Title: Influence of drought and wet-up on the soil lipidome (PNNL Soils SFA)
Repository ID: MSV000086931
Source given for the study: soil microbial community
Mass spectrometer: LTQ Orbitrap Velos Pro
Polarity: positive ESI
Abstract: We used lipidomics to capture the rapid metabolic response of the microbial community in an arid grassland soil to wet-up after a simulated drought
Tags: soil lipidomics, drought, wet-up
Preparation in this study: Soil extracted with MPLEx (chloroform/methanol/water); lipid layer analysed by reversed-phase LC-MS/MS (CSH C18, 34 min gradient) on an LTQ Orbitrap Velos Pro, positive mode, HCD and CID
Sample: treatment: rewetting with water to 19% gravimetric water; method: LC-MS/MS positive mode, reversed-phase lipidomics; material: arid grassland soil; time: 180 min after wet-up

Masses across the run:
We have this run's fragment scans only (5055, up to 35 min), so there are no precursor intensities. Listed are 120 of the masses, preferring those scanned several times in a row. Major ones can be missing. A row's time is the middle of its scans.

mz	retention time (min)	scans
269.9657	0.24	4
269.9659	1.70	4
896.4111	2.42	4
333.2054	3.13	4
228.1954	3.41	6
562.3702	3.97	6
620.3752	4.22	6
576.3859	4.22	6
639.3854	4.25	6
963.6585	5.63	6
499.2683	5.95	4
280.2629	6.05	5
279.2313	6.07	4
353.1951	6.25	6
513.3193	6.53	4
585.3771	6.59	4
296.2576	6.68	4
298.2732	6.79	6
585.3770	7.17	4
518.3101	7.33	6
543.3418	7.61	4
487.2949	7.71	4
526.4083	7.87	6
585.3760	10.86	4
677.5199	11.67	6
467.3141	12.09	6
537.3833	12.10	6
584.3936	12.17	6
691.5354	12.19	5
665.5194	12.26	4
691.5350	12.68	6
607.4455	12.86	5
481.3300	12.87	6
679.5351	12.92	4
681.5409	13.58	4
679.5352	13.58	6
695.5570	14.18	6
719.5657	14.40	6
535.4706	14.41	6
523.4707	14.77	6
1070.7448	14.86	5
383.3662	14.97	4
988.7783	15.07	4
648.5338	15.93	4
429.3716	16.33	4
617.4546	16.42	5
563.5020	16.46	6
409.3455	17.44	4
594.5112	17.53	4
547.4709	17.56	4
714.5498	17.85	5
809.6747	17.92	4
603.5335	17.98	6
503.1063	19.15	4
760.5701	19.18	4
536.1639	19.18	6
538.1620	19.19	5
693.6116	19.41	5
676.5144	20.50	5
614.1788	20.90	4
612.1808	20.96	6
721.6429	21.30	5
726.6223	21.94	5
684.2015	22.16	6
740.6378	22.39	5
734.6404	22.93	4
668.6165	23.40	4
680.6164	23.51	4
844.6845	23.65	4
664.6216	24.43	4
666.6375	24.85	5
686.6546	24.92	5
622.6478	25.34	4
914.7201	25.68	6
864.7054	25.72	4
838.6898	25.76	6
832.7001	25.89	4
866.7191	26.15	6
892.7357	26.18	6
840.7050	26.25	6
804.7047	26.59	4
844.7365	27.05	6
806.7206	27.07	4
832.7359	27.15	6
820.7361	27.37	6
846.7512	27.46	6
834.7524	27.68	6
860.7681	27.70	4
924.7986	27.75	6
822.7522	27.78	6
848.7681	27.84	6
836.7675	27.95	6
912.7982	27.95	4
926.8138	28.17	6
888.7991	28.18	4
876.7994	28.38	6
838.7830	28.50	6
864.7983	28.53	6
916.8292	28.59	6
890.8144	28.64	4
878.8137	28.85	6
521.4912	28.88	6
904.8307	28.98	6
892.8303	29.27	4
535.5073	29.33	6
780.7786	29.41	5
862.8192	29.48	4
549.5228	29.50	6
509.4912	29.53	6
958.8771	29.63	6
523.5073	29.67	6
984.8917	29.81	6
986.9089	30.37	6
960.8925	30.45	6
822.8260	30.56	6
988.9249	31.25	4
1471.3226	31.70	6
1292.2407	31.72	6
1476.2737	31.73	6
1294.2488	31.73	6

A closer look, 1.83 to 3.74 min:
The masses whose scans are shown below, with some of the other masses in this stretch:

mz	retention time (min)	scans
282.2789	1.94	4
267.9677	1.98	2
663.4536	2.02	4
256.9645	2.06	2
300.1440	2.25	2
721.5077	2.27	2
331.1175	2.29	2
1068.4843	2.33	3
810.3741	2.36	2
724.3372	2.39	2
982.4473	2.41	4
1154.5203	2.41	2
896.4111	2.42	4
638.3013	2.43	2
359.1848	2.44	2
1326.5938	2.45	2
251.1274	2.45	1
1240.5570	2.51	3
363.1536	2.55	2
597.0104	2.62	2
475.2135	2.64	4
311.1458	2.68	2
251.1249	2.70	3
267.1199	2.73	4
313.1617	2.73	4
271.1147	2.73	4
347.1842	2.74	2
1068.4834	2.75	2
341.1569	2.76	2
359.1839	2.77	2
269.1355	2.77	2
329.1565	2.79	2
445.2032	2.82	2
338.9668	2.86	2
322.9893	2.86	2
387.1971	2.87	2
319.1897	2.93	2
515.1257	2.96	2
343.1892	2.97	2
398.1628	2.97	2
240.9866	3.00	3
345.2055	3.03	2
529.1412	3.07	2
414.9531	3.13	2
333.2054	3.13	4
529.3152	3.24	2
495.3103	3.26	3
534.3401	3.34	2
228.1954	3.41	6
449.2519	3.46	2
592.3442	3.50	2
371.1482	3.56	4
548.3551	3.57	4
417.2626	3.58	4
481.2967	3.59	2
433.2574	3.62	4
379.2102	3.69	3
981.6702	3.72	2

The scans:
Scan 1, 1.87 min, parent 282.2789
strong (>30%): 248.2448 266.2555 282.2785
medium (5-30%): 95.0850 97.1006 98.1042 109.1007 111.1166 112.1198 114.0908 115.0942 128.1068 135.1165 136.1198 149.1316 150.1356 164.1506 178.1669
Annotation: Composition C18H36NO+; not identified further. Much of the strong signal is not assigned to this ion.

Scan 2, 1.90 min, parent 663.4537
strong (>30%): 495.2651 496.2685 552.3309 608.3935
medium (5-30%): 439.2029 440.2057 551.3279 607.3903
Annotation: Composition C42H64O4P+; not identified further.

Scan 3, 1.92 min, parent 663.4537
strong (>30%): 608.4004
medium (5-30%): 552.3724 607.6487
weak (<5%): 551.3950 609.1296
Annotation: Composition C42H64O4P+; not identified further. A better scan would help confirm this.

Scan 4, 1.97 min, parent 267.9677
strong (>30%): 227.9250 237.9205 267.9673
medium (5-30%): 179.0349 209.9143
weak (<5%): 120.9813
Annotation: Reads as inorganic or metal-containing ion. (p = 0.80)

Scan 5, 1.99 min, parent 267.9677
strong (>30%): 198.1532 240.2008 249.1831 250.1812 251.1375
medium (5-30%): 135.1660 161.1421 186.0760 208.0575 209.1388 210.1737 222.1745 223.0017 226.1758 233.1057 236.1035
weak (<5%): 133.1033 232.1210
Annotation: Reads as inorganic or metal-containing ion. A better scan would help confirm this. (p = 0.78)

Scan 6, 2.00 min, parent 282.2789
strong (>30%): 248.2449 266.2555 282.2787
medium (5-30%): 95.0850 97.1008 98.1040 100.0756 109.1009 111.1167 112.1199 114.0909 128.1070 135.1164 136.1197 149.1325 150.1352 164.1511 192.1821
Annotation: Composition C18H36NO+; not identified further. Much of the strong signal is not assigned to this ion.

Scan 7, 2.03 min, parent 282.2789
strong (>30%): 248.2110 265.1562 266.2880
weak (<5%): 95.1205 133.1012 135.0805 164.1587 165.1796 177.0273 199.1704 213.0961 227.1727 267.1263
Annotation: Ion formula probably C18H36NO+. A better scan would help confirm this. Much of the strong signal is not assigned to this ion.

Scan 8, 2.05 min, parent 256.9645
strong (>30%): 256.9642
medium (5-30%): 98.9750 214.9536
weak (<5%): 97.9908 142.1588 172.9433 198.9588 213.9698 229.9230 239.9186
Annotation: Reads as inorganic or metal-containing ion. (p = 0.80)

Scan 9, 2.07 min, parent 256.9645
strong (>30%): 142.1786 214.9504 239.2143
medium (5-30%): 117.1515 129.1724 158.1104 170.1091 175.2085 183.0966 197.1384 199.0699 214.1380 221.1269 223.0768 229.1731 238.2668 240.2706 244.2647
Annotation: Reads as inorganic or metal-containing ion. A better scan would help confirm this. (p = 0.78)

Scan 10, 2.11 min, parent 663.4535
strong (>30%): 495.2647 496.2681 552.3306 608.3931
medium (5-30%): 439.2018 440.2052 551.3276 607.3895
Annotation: Composition C42H64O4P+; not identified further. Much of the strong signal is not assigned to this ion.

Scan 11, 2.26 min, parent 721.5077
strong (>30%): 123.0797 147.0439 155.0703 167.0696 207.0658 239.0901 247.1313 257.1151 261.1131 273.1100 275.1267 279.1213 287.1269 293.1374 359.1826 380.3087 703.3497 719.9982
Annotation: Fragments with one fitting formula: 155.0703 C8H11O3+.

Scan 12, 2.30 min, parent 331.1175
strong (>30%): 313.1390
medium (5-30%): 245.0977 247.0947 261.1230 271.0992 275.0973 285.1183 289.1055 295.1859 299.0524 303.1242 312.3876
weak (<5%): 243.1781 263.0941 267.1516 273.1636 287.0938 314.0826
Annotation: Ion formula probably C18H19O6+. A better scan would help confirm this. Much of the strong signal is not assigned to this ion.

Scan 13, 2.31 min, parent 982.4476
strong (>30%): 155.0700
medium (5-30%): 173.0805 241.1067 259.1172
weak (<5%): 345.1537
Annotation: Ion C44H72NO23+, likely [M+NH4]+ of C44H68O23; structure open. (p = 0.87).
Peak assignments:
- 345.1537 C16H25O8+
- 259.1172 C12H19O6+
- 241.1067 C12H17O5+
- 173.0805 C8H13O4+
- 155.0700 C8H11O3+
Structure candidates for C44H68O23 [M+NH4]+, most likely first:
- CC(O)CC(=O)OC(C)CC(=O)OC(C)CC(=O)OC(C)CC(=O)OC(C)CC(=O)OC(C)CC(=O)OC(C)CC(=O)OC(C)CC(=O)OC(C)CC(=O)OC(C)CC(=O)OC(C)CC(=O)O (in silico) (0.20)
- none of these (0.80)

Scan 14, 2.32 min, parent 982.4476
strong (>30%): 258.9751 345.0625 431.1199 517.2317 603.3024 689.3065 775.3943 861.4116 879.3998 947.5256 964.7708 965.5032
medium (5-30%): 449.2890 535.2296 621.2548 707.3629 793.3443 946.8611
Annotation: Ion formula probably C44H72NO23+. A better scan would help confirm this. (p = 0.85).
Peak assignments:
- 861.4116 C41H65O19+
- 793.3443 C36H57O19+
- 775.3943 C34H63O19+
- 707.3629 C37H55O13+
- 689.3065 C25H53O21+
- 603.3024 C32H45NO10+•
- 449.2890 C26H41O6+
- 431.1199 C21H21NO9+•
- 345.0625 C20H11NO5+•

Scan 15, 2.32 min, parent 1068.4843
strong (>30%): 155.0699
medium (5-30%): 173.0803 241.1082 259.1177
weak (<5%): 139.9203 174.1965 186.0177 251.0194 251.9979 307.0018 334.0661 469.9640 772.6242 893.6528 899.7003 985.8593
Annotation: Ion C48H78NO25+, likely [M+NH4]+ of C48H74O25; structure open. A better scan would help confirm this. (p = 0.84).
Peak assignments:
- 259.1177 C12H19O6+
- 173.0803 C8H13O4+
- 155.0699 C8H11O3+
Structure candidates for C48H74O25 [M+NH4]+, most likely first:
- CC(O)CC(=O)OC(C)CC(=O)OC(C)CC(=O)OC(C)CC(=O)OC(C)CC(=O)OC(C)CC(=O)OC(C)CC(=O)OC(C)CC(=O)OC(C)CC(=O)OC(C)CC(=O)OC(C)CC(=O)OC(C)CC(=O)O (in silico) (0.17)
- none of these (0.83)

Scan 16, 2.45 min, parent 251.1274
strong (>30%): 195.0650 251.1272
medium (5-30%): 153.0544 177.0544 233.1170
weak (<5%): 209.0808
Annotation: Ion C14H19O4+, likely [M+H]+ of C14H18O4; structure open. (p = 0.99).
Peak assignments:
- 251.1272 precursor
- 233.1170 C14H17O3+
- 195.0650 C10H11O4+
- 177.0544 C10H9O3+
- 153.0544 C8H9O3+
Structure candidates for C14H18O4 [M+H]+, most likely first:
- COc1cc(O)c(C(C)=O)c2c1CCC(C)(C)O2 (0.07)
- Preremirol, COc1cc(O)c(CC=C(C)C)c(O)c1C(C)=O (0.03)
- none of these (0.90)

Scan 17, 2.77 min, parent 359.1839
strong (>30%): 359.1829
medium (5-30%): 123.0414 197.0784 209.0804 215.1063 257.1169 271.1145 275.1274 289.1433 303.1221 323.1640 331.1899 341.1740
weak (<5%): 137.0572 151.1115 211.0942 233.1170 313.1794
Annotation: Composition C21H27O5+; not identified further. (p = 1.00).
Peak assignments:
- 359.1829 precursor
- 341.1740 C21H25O4+
- 331.1899 C20H27O4+
- 323.1640 C21H23O3+
- 313.1794 C20H25O3+
- 303.1221 C17H19O5+
- 289.1433 C17H21O4+
- 275.1274 C16H19O4+
- 257.1169 C16H17O3+
- 233.1170 C14H17O3+
- 215.1063 C14H15O2+
- 209.0804 C11H13O4+
- 151.1115 C10H15O+

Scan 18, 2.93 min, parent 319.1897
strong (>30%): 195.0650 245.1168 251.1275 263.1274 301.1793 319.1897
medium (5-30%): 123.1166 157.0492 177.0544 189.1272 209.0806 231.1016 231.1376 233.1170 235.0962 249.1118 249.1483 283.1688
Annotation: Composition C19H27O4+; not identified further. (p = 1.00).
Peak assignments:
- 319.1897 precursor
- 301.1793 C19H25O3+
- 283.1688 C19H23O2+
- 263.1274 C15H19O4+
- 251.1275 C14H19O4+
- 249.1483 C15H21O3+
- 249.1118 C14H17O4+
- 245.1168 C15H17O3+
- 235.0962 C13H15O4+
- 233.1170 C14H17O3+
- 231.1376 C15H19O2+
- 231.1016 C14H15O3+
- 209.0806 C11H13O4+
- 195.0650 C10H11O4+
- 189.1272 C13H17O+
- 177.0544 C10H9O3+
- 157.0492 C7H9O4+
- 123.1166 C9H15+

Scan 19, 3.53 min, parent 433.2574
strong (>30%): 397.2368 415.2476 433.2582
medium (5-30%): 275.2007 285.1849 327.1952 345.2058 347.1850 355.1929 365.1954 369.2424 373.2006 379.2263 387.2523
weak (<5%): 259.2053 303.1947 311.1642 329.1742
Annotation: Composition C25H37O6+; not identified further. (p = 0.99).
Peak assignments:
- 433.2582 precursor
- 415.2476 C25H35O5+
- 397.2368 C25H33O4+
- 387.2523 C24H35O4+
- 379.2263 C25H31O3+
- 373.2006 C22H29O5+
- 369.2424 C24H33O3+
- 365.1954 C20H29O6+
- 347.1850 C20H27O5+
- 345.2058 C21H29O4+
- 329.1742 C20H25O4+
- 327.1952 C21H27O3+
- 303.1947 C19H27O3+
- 285.1849 C19H25O2+
- 275.2007 C18H27O2+
- 259.2053 C18H27O+

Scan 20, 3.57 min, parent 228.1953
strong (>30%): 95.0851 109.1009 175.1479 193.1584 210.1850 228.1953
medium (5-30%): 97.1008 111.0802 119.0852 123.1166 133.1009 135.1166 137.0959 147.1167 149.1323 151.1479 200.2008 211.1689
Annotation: Composition C13H26NO2+; not identified further. (p = 1.00). Class: Fatty Acyls.
Peak assignments:
- 228.1953 precursor
- 211.1689 C13H23O2+
- 210.1850 C13H24NO+
- 200.2008 C12H26NO+
- 193.1584 C13H21O+
- 175.1479 C13H19+
- 151.1479 C11H19+
- 149.1323 C11H17+
- 147.1167 C11H15+
- 135.1166 C10H15+
- 133.1009 C10H13+
- 123.1166 C9H15+
- 119.0852 C9H11+
- 111.0802 C7H11O+
- 109.1009 C8H13+
- 97.1008 C7H13+
- 95.0851 C7H11+

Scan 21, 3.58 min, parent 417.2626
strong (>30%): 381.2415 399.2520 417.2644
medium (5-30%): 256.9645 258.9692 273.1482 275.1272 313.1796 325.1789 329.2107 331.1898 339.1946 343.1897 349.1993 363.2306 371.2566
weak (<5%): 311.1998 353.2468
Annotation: Composition C25H37O5+; not identified further. (p = 0.98).
Peak assignments:
- 417.2644 precursor
- 399.2520 C25H35O4+
- 381.2415 C25H33O3+
- 371.2566 C24H35O3+
- 363.2306 C25H31O2+
- 353.2468 C24H33O2+
- 349.1993 C20H29O5+
- 343.1897 C21H27O4+
- 339.1946 C22H27O3+
- 331.1898 C20H27O4+
- 329.2107 C21H29O3+
- 313.1796 C20H25O3+
- 311.1998 C21H27O2+
- 275.1272 C16H19O4+
- 273.1482 C17H21O3+

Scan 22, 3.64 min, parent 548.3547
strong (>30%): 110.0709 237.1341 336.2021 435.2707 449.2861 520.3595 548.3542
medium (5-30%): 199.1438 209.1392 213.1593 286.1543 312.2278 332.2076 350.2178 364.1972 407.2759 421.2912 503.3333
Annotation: Ion C27H46N7O5+, likely [M+H]+ of C27H45N7O5; structure open. (p = 0.80).
Peak assignments:
- 548.3542 precursor
- 520.3595 C26H46N7O4+
- 503.3333 C26H43N6O4+
- 449.2861 C22H37N6O4+
- 435.2707 C21H35N6O4+
- 421.2912 C21H37N6O3+
- 407.2759 C20H35N6O3+
- 364.1972 C17H26N5O4+
- 350.2178 C17H28N5O3+
- 336.2021 C16H26N5O3+
- 332.2076 C17H26N5O2+
- 312.2278 C16H30N3O3+
- 286.1543 C16H20N3O2+
- 237.1341 C11H17N4O2+
- 213.1593 C11H21N2O2+
- 209.1392 C10H17N4O+
- 199.1438 C10H19N2O2+
- 110.0709 C5H8N3+

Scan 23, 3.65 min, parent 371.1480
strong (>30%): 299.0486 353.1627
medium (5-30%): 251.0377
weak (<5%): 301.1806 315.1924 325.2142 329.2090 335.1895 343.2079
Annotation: Composition C21H23O6+; not identified further. A better scan would help confirm this. Much of the strong signal is not assigned to this ion.

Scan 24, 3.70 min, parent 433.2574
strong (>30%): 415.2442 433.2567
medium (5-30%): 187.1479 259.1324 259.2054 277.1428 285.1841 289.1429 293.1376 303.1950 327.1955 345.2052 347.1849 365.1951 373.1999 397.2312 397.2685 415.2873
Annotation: Ion C25H37O6+, likely [M+H]+ of C25H36O6; structure open. (p = 0.90).
Peak assignments:
- 433.2567 precursor
- 373.1999 C22H29O5+
- 365.1951 C20H29O6+
- 347.1849 C20H27O5+
- 345.2052 C21H29O4+
- 327.1955 C21H27O3+
- 303.1950 C19H27O3+
- 293.1376 C16H21O5+
- 289.1429 C17H21O4+
- 285.1841 C19H25O2+
- 277.1428 C16H21O4+
- 259.2054 C18H27O+
- 259.1324 C16H19O3+
- 187.1479 C14H19+
Structure candidates for C25H36O6 [M+H]+, most likely first:
- Colupdox a, CC(C)=CCC12CC(C(C)(C)O)OC1=C(CC1OC1(C)C)C(O)=C(C(=O)C(C)C)C2=O (0.10)
- none of these (0.90)

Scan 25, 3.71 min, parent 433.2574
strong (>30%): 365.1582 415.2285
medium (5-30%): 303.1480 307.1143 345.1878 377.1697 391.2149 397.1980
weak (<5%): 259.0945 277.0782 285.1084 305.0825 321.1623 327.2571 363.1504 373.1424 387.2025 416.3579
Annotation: Composition C25H37O6+; not identified further. A better scan would help confirm this. Much of the strong signal is not assigned to this ion.

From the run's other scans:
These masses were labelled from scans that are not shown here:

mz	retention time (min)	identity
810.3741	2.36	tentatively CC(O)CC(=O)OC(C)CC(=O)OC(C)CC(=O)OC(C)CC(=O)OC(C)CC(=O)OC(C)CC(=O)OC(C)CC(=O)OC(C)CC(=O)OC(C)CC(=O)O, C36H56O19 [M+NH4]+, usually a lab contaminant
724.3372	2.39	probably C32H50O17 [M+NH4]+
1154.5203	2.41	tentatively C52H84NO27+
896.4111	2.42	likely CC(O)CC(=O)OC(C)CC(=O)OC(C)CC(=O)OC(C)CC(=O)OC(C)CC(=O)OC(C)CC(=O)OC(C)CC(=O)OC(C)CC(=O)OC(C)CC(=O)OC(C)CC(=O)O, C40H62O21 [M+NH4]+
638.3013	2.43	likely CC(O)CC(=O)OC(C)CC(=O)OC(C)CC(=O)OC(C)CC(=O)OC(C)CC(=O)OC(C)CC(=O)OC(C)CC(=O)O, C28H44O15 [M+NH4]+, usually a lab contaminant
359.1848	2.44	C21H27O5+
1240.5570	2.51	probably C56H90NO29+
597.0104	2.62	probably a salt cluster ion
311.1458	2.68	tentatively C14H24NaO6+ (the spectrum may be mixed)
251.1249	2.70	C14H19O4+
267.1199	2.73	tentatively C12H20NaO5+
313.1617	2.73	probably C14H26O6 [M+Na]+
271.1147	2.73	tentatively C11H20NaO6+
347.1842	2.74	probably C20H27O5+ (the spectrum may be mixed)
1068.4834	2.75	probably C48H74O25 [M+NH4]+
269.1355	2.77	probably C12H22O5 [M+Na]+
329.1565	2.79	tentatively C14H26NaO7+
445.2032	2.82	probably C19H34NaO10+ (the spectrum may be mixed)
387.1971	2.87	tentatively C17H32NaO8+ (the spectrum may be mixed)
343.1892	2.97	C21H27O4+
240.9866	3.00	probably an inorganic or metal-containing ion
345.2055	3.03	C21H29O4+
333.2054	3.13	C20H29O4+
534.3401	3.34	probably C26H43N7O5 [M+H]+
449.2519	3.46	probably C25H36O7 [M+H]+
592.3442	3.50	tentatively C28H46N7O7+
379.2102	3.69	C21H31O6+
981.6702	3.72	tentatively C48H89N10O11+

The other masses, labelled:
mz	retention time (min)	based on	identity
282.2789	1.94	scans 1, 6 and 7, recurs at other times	probably C18H36NO+ (the spectrum may be mixed) (perhaps background, or a peak's tail)
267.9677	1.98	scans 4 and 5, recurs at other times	probably an inorganic or metal-containing ion (perhaps background, or a peak's tail)
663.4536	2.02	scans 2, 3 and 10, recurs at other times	probably C42H64O4P+ (perhaps background, or a peak's tail)
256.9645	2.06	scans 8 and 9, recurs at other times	probably an inorganic or metal-containing ion (perhaps background, or a peak's tail)
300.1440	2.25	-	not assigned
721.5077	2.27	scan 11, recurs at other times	not assigned (perhaps background, or a peak's tail)
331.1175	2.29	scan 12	tentatively C18H19O6+ (the spectrum may be mixed)
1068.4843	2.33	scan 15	probably C48H74O25 [M+NH4]+
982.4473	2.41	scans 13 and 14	probably C44H68O23 [M+NH4]+
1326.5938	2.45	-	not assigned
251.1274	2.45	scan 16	probably C14H18O4 [M+H]+
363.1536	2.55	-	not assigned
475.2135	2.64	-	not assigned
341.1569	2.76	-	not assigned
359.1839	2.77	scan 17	C21H27O5+
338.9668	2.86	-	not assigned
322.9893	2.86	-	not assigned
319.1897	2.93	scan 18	C19H27O4+
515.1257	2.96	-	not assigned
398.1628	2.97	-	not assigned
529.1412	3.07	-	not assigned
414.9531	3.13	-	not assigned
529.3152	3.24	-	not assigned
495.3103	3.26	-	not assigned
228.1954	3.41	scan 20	C13H26NO2+
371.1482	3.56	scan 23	probably C21H23O6+ (the spectrum may be mixed)
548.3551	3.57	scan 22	probably C27H45N7O5 [M+H]+
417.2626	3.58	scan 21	C25H37O5+
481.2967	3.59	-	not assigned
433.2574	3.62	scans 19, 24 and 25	probably C25H36O6 [M+H]+